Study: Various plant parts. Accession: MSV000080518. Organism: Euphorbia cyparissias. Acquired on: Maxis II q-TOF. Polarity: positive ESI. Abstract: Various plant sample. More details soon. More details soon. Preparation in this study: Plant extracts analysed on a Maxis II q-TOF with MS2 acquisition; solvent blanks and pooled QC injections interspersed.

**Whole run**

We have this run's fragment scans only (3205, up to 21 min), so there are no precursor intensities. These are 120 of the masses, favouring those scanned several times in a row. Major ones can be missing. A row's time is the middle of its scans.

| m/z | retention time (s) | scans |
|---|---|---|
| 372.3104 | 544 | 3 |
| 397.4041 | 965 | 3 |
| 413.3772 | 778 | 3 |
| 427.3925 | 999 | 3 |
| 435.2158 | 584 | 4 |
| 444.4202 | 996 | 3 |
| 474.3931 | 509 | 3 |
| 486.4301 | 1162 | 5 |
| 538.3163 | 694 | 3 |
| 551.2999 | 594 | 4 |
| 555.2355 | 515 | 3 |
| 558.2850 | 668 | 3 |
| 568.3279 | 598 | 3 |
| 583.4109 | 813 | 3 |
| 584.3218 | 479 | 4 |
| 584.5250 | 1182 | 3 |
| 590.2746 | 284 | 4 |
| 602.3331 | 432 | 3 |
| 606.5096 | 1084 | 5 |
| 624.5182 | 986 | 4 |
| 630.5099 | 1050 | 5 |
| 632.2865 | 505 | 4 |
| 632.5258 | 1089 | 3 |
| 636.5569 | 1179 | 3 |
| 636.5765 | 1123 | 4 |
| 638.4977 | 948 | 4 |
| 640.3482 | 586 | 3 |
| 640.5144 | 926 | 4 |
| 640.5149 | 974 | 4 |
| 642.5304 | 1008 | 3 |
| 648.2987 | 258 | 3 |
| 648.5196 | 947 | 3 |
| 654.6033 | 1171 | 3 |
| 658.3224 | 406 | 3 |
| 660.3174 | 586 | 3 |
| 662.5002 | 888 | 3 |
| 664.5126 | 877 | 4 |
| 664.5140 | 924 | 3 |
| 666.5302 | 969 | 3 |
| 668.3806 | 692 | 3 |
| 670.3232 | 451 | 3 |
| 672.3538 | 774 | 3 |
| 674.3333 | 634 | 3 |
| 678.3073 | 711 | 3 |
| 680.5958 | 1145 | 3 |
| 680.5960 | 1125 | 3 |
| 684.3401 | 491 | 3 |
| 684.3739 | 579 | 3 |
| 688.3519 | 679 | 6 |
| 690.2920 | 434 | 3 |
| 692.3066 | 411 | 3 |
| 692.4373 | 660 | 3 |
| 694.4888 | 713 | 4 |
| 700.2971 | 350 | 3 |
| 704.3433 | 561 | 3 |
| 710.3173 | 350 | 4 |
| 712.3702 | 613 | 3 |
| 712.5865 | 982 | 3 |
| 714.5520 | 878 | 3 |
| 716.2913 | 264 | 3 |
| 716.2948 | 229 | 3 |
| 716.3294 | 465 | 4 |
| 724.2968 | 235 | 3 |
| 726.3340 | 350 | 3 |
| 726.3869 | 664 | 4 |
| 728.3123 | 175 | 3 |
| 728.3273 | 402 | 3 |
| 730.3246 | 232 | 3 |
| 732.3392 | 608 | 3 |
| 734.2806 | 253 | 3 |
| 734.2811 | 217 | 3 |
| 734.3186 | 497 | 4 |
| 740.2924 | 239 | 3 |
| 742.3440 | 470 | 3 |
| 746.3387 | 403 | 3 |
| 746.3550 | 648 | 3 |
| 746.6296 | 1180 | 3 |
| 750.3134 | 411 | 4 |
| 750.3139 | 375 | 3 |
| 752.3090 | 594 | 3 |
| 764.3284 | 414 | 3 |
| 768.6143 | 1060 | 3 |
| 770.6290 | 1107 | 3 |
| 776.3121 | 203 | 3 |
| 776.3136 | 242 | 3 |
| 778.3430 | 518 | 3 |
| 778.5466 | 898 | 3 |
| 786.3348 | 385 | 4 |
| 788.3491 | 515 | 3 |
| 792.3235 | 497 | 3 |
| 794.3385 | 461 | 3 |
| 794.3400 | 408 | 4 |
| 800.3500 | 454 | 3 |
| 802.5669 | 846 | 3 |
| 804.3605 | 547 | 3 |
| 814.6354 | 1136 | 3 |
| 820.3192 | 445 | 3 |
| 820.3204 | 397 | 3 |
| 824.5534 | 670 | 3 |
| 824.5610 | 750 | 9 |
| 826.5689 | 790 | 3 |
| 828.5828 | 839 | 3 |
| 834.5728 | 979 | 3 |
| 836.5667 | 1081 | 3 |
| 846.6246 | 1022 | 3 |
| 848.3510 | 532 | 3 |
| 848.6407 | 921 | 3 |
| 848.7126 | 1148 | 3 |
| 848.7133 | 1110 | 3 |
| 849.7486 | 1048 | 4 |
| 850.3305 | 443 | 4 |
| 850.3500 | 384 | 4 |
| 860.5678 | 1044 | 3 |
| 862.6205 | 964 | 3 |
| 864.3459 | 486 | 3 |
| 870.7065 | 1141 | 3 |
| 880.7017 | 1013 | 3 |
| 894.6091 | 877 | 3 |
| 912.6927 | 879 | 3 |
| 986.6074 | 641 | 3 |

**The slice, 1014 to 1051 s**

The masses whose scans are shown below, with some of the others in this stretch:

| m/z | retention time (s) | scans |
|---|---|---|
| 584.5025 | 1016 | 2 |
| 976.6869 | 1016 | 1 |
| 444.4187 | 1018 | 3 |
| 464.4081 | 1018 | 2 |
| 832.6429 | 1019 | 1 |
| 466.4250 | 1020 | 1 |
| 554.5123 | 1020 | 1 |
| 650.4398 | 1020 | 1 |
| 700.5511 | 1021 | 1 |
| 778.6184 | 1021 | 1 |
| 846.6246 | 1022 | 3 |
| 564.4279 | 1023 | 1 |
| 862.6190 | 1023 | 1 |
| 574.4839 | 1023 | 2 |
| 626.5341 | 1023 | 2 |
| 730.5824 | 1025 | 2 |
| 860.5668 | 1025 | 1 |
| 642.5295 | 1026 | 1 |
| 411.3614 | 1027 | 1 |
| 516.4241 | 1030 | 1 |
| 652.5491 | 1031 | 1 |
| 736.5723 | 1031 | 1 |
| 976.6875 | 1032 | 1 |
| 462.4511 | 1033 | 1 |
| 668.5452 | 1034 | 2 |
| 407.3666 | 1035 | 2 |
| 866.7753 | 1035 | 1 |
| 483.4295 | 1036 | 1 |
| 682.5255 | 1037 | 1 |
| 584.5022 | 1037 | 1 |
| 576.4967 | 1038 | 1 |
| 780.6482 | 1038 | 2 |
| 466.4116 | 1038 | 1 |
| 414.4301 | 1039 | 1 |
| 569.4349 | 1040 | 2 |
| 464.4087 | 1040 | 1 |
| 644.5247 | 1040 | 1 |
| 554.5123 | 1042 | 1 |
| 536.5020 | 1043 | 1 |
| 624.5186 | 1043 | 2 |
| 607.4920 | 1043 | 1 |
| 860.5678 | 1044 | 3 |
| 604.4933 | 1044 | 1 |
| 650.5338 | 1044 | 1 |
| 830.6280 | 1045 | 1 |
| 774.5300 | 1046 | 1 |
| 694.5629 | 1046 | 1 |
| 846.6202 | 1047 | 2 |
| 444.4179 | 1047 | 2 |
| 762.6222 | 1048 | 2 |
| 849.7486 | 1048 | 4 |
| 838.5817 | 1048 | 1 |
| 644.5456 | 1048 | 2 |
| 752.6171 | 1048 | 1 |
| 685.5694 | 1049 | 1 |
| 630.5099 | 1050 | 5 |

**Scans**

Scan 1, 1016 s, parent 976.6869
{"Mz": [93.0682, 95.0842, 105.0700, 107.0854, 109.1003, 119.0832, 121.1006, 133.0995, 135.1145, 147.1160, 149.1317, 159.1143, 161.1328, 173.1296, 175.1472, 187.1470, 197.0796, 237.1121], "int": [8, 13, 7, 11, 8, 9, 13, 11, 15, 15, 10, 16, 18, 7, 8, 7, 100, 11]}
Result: Low-mass fragments fit 161.1328 C12H17+, 107.0854 C8H11+, 105.0700 C8H9+. No confident formula. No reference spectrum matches.

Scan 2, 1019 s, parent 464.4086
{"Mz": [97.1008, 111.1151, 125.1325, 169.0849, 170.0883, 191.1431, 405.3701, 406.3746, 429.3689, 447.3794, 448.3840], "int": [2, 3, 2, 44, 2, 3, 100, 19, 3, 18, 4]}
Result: Assigned ions: 405.3701 C27H49O2+, 169.0849 C9H13O3+. Likely formula C29H50O3 ([M+NH4]+, ion C29H54NO3+). Estimated probability 0.92.

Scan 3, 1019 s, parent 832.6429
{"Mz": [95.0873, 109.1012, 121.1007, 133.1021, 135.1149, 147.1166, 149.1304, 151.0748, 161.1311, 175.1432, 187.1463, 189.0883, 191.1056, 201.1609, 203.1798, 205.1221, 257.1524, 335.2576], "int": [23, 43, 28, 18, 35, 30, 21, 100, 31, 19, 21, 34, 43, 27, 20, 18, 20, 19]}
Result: Best ion formula, uncertain: C53H86NO6+. Estimated probability 0.61.

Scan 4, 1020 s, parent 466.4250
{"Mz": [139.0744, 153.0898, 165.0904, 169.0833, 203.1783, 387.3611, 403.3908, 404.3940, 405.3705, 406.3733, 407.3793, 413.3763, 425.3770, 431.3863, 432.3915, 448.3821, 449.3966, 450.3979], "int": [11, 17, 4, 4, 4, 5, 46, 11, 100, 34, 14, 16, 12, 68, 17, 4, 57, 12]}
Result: Best ion formula, uncertain: C29H56NO3+. Estimated probability 0.84.

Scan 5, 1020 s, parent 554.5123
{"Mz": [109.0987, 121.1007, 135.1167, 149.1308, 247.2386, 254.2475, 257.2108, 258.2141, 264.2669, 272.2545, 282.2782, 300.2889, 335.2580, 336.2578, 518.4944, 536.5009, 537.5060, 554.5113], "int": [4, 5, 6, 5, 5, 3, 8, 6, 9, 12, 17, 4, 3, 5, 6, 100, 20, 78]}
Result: Likely formula C34H67NO4 ([M+H]+, ion C34H68NO4+). Estimated probability 0.94. Class: Sphingolipids.

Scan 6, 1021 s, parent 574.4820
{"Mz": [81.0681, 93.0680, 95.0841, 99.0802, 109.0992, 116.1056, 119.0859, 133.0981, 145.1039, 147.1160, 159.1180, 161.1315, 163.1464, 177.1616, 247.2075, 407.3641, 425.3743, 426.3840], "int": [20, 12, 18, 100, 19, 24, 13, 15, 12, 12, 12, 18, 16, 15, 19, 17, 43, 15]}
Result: Low-mass fragments fit 159.1180 C12H15+, 119.0859 C9H11+. No confident formula. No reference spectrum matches.

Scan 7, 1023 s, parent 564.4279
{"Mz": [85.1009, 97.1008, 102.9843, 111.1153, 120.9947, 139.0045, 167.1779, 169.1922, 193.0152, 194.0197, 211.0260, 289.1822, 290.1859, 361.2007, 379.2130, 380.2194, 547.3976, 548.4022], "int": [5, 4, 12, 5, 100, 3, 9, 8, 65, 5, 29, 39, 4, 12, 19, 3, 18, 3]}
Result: Assigned ions: 289.1822 C15H29O3S+, 211.0260 C6H11O6S+, 193.0152 C6H9O5S+, 120.9947 C3H5O3S+. Likely formula C30H58O6S ([M+NH4]+, ion C30H62NO6S+). Estimated probability 0.97.
Structure candidates for C30H58O6S [M+NH4]+, most likely first: Propanoic acid, 3,3'-sulfonylbis-, didodecyl ester, CCCCCCCCCCCCOC(=O)CCS(=O)(=O)CCC(=O)OCCCCCCCCCCCC, p=0.50 | CC(C)CCCCCCCCCOC(=O)CCS(=O)(=O)CCC(=O)OCCCCCCCCCC(C)C (in silico), p=0.04 | something else, p=0.46

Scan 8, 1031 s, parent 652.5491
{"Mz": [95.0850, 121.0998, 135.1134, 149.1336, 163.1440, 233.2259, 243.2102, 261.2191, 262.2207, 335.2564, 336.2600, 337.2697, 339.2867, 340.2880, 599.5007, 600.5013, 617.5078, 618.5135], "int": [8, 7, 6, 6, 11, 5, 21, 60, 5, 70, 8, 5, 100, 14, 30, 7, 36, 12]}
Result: Best ion formula, uncertain: C39H74NO6+.

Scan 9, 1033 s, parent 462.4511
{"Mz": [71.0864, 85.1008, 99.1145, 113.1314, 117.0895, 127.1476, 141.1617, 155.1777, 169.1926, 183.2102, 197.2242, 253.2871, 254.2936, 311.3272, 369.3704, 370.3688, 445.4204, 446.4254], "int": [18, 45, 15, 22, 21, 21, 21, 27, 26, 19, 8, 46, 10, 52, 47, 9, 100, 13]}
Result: Low-mass fragments fit 127.1476 C9H19+, 113.1314 C8H17+, 85.1008 C6H13+, 71.0864 C5H11+. No confident formula. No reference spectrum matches.

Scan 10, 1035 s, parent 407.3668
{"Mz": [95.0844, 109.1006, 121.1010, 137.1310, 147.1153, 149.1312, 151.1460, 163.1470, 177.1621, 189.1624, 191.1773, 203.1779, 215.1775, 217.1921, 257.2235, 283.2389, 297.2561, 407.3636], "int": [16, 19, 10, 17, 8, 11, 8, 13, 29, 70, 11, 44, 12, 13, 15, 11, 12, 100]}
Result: Assigned product ions: 203.1779 C15H23+, 189.1624 C14H21+, 109.1006 C8H13+, 95.0844 C7H11+. The ion is C30H47+. Estimated probability 0.96.
Structure candidates for C30H50O2 [M+H-2H2O]+, most likely first: Betulin, C=C(C)C1CCC2(CO)CCC3(C)C(CCC4C5(C)CCC(O)C(C)(C)C5CCC43C)C12, p=0.13 | something else, p=0.87

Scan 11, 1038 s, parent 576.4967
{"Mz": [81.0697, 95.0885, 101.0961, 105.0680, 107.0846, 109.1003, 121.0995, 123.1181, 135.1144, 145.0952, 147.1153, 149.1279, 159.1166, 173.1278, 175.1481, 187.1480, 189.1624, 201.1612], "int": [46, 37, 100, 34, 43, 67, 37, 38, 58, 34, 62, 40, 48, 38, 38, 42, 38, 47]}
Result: Assigned product ions: 159.1166 C12H15+, 109.1003 C8H13+, 101.0961 C6H13O+. Best ion formula, uncertain: C36H66NO4+.

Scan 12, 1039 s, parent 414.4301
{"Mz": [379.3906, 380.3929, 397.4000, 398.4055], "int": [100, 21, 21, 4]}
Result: Likely formula C26H52O2 ([M+NH4]+, ion C26H56NO2+). Estimated probability 0.98.

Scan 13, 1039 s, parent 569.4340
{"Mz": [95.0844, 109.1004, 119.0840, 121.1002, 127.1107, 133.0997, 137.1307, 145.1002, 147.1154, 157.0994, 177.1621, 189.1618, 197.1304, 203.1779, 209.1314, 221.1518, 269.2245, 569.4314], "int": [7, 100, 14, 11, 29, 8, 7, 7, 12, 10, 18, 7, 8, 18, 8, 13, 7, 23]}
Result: Likely formula C40H56O2 ([M+H]+, ion C40H57O2+). Estimated probability 0.91. Class: Prenol lipids.

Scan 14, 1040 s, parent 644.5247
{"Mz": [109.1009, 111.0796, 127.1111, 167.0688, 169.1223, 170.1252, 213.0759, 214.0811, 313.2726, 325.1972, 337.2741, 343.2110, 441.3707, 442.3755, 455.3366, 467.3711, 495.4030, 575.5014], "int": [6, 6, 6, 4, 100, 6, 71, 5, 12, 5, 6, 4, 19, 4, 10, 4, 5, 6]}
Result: Best ion formula, uncertain: C40H70NO5+. A better scan would help confirm this. Estimated probability 0.65.

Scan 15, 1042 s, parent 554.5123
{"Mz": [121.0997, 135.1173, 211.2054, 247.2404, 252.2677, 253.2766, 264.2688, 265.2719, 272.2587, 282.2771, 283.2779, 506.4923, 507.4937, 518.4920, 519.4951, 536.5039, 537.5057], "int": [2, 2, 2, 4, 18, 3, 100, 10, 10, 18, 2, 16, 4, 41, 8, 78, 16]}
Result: Neutral losses: H2O to 536.5039, 2 H2O to 518.4920. Assigned product ions: 536.5039 C34H66NO3+, 518.4920 C34H64NO2+, 264.2688 C18H34N+. A weak lead: Cer 34:1;O3, C34H67NO4, [M+H]+. Estimated probability 0.50.

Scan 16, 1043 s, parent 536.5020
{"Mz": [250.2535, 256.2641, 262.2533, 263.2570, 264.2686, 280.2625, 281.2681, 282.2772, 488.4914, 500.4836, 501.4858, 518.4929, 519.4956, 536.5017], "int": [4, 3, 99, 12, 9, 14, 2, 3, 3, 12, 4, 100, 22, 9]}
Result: Elutes with scan 15, and together they fit one molecule, C34H67NO4, as [M+H]+ there and [M+H-H2O]+ here. That would make the ion C34H66NO3+.

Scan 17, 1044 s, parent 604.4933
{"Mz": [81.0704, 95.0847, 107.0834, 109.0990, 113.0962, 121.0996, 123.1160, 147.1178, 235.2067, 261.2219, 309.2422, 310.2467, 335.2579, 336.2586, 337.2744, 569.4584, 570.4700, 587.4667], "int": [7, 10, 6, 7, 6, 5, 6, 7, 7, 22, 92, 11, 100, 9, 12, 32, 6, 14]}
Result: The fragments point to diacylglycerol: DG 16:2_18:3, C37H62O5, [M+NH4]+. Chain lengths come from the fragments; sn-positions and double-bond positions are open.

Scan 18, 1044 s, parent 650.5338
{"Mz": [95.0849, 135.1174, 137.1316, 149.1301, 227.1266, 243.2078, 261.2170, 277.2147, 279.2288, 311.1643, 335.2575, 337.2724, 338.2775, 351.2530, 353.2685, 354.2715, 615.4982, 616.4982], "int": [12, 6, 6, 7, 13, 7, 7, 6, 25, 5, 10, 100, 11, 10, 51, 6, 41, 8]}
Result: Assigned product ions: 615.4982 C39H67O5+, 353.2685 C21H37O4+, 337.2724 C21H37O3+, 227.1266 C12H19O4+. Likely formula C39H68O6 ([M+NH4]+, ion C39H72NO6+). Estimated probability 0.96. Class: Glycerolipids.

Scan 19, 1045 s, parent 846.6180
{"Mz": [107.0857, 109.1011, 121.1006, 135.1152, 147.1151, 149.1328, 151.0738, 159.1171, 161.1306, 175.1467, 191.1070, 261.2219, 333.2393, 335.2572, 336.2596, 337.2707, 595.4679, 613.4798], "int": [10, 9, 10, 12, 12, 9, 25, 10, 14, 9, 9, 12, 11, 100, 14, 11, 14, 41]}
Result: Low-mass fragments fit 159.1171 C12H15+, 149.1328 C11H17+, 109.1011 C8H13+, 107.0857 C8H11+. No confident formula. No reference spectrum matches.

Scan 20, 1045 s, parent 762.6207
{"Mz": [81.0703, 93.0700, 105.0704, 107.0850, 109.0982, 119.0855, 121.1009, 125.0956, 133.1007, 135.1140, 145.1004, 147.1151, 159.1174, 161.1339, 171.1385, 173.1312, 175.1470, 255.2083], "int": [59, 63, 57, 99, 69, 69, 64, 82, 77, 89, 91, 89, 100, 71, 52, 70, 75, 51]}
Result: Assigned ions: 175.1470 C13H19+, 159.1174 C12H15+, 145.1004 C11H13+, 133.1007 C10H13+, 125.0956 C8H13O+, 107.0850 C8H11+. Best ion formula, uncertain: C46H84NO7+. Estimated probability 0.51.

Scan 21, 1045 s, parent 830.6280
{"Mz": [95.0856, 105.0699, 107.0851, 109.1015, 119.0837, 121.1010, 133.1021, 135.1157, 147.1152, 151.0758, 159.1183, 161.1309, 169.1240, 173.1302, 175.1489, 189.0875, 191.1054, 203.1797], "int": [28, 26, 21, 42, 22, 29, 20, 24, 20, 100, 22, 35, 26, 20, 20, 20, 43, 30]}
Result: Best ion formula, uncertain: C53H84NO6+. Estimated probability 0.59.

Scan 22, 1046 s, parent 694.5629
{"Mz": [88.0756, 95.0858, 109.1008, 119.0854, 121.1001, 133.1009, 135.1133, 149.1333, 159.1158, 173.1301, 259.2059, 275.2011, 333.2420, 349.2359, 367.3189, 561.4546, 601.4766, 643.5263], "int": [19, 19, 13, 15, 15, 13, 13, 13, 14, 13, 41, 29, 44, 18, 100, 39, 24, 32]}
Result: Low-mass fragments fit 149.1333 C11H17+, 119.0854 C9H11+, 109.1008 C8H13+, 95.0858 C7H11+, 88.0756 C4H10NO+. No confident formula. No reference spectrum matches.

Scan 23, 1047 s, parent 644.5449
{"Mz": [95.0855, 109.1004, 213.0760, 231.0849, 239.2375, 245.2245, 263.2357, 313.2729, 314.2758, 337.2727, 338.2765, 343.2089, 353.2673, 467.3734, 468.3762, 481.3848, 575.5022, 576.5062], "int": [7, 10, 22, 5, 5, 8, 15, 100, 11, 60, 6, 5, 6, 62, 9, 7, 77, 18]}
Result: Fragment formulas: 337.2727 C21H37O3+, 313.2729 C19H37O3+, 263.2357 C18H31O+, 245.2245 C18H29+, 213.0760 C10H13O5+, 109.1004 C8H13+. Best ion formula, uncertain: C37H74NO7+.

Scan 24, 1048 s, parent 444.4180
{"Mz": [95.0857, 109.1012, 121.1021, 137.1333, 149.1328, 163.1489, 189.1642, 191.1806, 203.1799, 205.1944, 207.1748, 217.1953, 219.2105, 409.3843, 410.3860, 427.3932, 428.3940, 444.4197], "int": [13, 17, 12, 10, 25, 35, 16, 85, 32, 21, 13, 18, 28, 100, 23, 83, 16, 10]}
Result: The ion is C30H54NO+. Estimated probability 1.00.

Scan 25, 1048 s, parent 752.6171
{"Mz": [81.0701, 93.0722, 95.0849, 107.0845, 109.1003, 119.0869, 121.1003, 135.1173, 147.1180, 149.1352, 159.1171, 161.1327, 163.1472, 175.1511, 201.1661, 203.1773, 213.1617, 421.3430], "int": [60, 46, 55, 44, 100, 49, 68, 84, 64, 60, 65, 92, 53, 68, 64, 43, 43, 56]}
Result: Low-mass fragments fit 161.1327 C12H17+, 159.1171 C12H15+, 147.1180 C11H15+, 135.1173 C10H15+, 81.0701 C6H9+. No confident formula. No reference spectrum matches.

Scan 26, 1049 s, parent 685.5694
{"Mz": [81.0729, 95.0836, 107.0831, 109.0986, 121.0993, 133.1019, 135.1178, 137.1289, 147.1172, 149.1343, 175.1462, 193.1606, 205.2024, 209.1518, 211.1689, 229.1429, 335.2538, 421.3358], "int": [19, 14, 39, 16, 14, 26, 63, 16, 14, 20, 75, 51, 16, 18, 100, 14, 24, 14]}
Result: Low-mass fragments fit 147.1172 C11H15+, 135.1178 C10H15+, 133.1019 C10H13+. No confident formula. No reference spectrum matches.

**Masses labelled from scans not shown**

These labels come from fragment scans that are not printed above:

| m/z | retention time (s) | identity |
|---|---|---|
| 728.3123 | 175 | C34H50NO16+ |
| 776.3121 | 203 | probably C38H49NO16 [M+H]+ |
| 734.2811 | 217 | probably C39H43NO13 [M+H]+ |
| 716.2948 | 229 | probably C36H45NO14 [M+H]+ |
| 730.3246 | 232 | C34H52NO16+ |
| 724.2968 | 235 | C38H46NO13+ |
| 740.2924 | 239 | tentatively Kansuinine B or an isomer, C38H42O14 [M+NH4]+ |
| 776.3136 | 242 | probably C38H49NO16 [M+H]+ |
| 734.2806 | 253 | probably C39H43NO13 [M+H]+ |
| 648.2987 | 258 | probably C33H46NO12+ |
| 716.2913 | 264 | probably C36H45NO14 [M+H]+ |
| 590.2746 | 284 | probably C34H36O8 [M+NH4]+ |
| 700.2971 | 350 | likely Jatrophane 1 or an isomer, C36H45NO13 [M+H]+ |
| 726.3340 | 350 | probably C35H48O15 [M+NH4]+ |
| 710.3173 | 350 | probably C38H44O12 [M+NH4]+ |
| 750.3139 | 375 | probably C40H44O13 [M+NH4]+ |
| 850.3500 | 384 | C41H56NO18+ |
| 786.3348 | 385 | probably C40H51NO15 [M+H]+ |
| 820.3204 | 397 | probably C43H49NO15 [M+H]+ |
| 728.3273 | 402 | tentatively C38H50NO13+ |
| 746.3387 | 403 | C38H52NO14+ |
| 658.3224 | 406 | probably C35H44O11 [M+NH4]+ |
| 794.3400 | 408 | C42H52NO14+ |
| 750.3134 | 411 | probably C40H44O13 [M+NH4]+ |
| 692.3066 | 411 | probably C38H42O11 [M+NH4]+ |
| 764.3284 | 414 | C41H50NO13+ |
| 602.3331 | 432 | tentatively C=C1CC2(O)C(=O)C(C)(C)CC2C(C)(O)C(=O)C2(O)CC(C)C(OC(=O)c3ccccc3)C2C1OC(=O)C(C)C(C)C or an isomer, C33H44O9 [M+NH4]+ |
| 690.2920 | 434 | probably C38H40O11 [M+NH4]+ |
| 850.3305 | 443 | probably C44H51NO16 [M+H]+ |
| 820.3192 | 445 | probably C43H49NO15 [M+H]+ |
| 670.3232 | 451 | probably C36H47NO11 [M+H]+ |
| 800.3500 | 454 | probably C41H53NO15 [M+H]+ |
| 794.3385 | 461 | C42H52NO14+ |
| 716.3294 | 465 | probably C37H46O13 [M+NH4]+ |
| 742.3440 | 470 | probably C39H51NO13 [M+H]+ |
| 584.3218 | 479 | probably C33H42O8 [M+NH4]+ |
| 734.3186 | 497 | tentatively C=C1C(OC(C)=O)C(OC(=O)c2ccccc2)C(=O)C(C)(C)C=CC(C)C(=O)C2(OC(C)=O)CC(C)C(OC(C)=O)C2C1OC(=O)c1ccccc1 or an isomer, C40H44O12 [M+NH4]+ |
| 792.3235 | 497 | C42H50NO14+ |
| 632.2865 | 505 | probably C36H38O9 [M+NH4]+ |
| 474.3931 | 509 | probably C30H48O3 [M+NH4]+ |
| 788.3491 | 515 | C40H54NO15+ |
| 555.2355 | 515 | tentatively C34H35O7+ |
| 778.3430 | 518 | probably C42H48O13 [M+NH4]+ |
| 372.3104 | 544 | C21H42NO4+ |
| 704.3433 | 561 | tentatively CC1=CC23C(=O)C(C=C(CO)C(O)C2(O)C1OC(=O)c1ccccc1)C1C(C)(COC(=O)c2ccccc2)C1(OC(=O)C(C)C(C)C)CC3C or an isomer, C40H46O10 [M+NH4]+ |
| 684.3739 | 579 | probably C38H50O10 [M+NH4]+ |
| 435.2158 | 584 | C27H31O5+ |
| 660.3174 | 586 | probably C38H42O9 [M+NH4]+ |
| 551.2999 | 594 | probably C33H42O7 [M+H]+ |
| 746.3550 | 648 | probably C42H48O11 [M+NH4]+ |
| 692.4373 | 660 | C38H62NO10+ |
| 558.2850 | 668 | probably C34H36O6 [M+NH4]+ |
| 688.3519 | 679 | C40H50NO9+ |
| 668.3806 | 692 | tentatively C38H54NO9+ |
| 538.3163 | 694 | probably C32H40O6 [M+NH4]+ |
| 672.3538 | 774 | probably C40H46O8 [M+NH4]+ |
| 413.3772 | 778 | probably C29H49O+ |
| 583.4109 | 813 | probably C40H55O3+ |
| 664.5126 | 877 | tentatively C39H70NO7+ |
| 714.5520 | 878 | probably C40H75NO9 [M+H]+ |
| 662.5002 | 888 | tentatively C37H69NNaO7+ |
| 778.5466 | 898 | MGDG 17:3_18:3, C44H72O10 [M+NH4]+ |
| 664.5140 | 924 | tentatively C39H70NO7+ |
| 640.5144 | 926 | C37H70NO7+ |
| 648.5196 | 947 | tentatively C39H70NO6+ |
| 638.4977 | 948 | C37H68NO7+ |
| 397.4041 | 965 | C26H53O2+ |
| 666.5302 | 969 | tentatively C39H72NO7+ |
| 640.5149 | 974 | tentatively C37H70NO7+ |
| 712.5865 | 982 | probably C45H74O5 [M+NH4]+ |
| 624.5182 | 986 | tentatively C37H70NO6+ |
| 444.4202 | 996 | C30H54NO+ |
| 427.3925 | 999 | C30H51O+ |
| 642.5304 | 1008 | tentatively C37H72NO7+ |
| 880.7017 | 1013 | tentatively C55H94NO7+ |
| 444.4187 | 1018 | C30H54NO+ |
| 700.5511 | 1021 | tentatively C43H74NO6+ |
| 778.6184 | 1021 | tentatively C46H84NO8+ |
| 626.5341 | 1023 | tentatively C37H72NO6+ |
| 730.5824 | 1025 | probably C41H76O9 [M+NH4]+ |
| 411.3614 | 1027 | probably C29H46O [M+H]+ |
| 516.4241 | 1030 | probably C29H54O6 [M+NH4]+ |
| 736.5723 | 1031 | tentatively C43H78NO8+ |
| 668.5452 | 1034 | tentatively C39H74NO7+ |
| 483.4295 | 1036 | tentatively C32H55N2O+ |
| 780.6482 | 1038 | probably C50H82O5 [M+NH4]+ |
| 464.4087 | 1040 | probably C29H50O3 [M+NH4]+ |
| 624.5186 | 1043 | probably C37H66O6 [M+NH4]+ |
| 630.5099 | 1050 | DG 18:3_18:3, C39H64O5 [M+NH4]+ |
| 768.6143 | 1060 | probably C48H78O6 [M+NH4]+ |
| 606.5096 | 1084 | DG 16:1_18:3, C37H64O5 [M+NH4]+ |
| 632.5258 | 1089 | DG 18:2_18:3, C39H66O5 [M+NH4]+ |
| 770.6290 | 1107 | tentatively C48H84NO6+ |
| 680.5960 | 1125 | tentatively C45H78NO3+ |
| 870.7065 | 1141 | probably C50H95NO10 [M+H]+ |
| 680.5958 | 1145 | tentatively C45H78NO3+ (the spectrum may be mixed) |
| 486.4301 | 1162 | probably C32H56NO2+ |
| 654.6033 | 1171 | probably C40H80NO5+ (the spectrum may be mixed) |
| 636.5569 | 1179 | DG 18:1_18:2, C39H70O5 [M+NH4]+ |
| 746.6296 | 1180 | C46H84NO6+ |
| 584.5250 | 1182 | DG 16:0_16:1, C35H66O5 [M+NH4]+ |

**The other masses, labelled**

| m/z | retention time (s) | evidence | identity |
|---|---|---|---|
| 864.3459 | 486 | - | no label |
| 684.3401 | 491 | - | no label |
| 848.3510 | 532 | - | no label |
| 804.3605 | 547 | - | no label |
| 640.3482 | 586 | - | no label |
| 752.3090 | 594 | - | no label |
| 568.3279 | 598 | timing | probably [M+NH4]+ of the molecule that gives 551.2999 (C33H42O7) |
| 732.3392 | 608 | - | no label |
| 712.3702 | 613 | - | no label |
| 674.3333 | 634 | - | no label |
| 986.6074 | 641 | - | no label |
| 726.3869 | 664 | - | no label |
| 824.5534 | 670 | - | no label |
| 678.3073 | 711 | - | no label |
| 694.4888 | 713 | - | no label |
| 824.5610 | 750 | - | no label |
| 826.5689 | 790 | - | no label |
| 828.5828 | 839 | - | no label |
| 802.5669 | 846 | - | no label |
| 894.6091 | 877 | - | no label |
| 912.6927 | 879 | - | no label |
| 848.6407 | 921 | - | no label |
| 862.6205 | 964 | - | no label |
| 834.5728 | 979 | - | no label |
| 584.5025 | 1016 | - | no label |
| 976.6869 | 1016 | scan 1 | no label |
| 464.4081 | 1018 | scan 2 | probably C29H50O3 [M+NH4]+ |
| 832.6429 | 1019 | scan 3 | tentatively C53H86NO6+ |
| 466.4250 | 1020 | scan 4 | tentatively C29H56NO3+ |
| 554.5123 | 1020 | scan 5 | probably C34H67NO4 [M+H]+ |
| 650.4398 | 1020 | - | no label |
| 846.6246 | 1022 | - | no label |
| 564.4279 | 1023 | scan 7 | probably C30H58O6S [M+NH4]+ |
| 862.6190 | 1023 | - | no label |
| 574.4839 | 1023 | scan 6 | no label |
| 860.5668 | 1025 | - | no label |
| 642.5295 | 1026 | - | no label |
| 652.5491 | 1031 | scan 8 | tentatively C39H74NO6+ |
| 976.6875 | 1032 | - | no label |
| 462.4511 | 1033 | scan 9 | no label |
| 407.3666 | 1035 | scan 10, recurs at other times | C30H47+ (perhaps background, or a peak's tail) |
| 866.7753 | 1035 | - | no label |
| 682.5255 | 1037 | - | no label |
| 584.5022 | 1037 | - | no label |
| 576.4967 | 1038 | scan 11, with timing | tentatively C36H66NO4+, though it may just be [M+Na]+ of the molecule that gives 554.5123 (tentatively Cer 34:1;O3) |
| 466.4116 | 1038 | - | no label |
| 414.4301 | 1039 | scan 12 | probably C26H52O2 [M+NH4]+ |
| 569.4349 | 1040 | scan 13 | probably C40H56O2 [M+H]+ |
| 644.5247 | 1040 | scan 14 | tentatively C40H70NO5+ |
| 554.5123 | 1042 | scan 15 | tentatively Cer 34:1;O3, C34H67NO4 [M+H]+ |
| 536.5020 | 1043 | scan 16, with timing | probably [M+H-H2O]+ of the molecule that gives 554.5123 (tentatively Cer 34:1;O3) |
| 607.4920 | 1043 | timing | probably [M+H]+ of the molecule that gives 624.5186 (C37H66O6) |
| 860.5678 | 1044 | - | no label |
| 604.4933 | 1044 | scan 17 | DG 16:2_18:3, C37H62O5 [M+NH4]+ |
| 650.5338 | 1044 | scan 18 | probably C39H68O6 [M+NH4]+ |
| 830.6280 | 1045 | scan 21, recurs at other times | tentatively C53H84NO6+ (perhaps background, or a peak's tail) |
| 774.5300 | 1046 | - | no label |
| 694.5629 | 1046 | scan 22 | no label |
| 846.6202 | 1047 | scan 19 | no label |
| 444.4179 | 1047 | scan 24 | C30H54NO+ |
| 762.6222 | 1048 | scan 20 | tentatively C46H84NO7+ |
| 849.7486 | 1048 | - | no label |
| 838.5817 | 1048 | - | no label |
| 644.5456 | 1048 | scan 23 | tentatively C37H74NO7+ |
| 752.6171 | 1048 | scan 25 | no label |
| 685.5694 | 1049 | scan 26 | no label |
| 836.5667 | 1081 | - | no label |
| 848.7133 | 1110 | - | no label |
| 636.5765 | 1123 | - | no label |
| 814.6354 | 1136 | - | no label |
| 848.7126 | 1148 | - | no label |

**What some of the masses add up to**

- At 594 s, 2 masses probably come from one molecule, C33H42O7: 551.2999 [M+H]+ and 568.3279 [M+NH4]+.
- At 1042 s, 2 masses probably come from one molecule, tentatively Cer 34:1;O3 (C34H67NO4): 554.5123 [M+H]+ and 536.5020 [M+H-H2O]+.
- At 1043 s, 2 masses probably come from one molecule, C37H66O6: 624.5186 [M+NH4]+ and 607.4920 [M+H]+.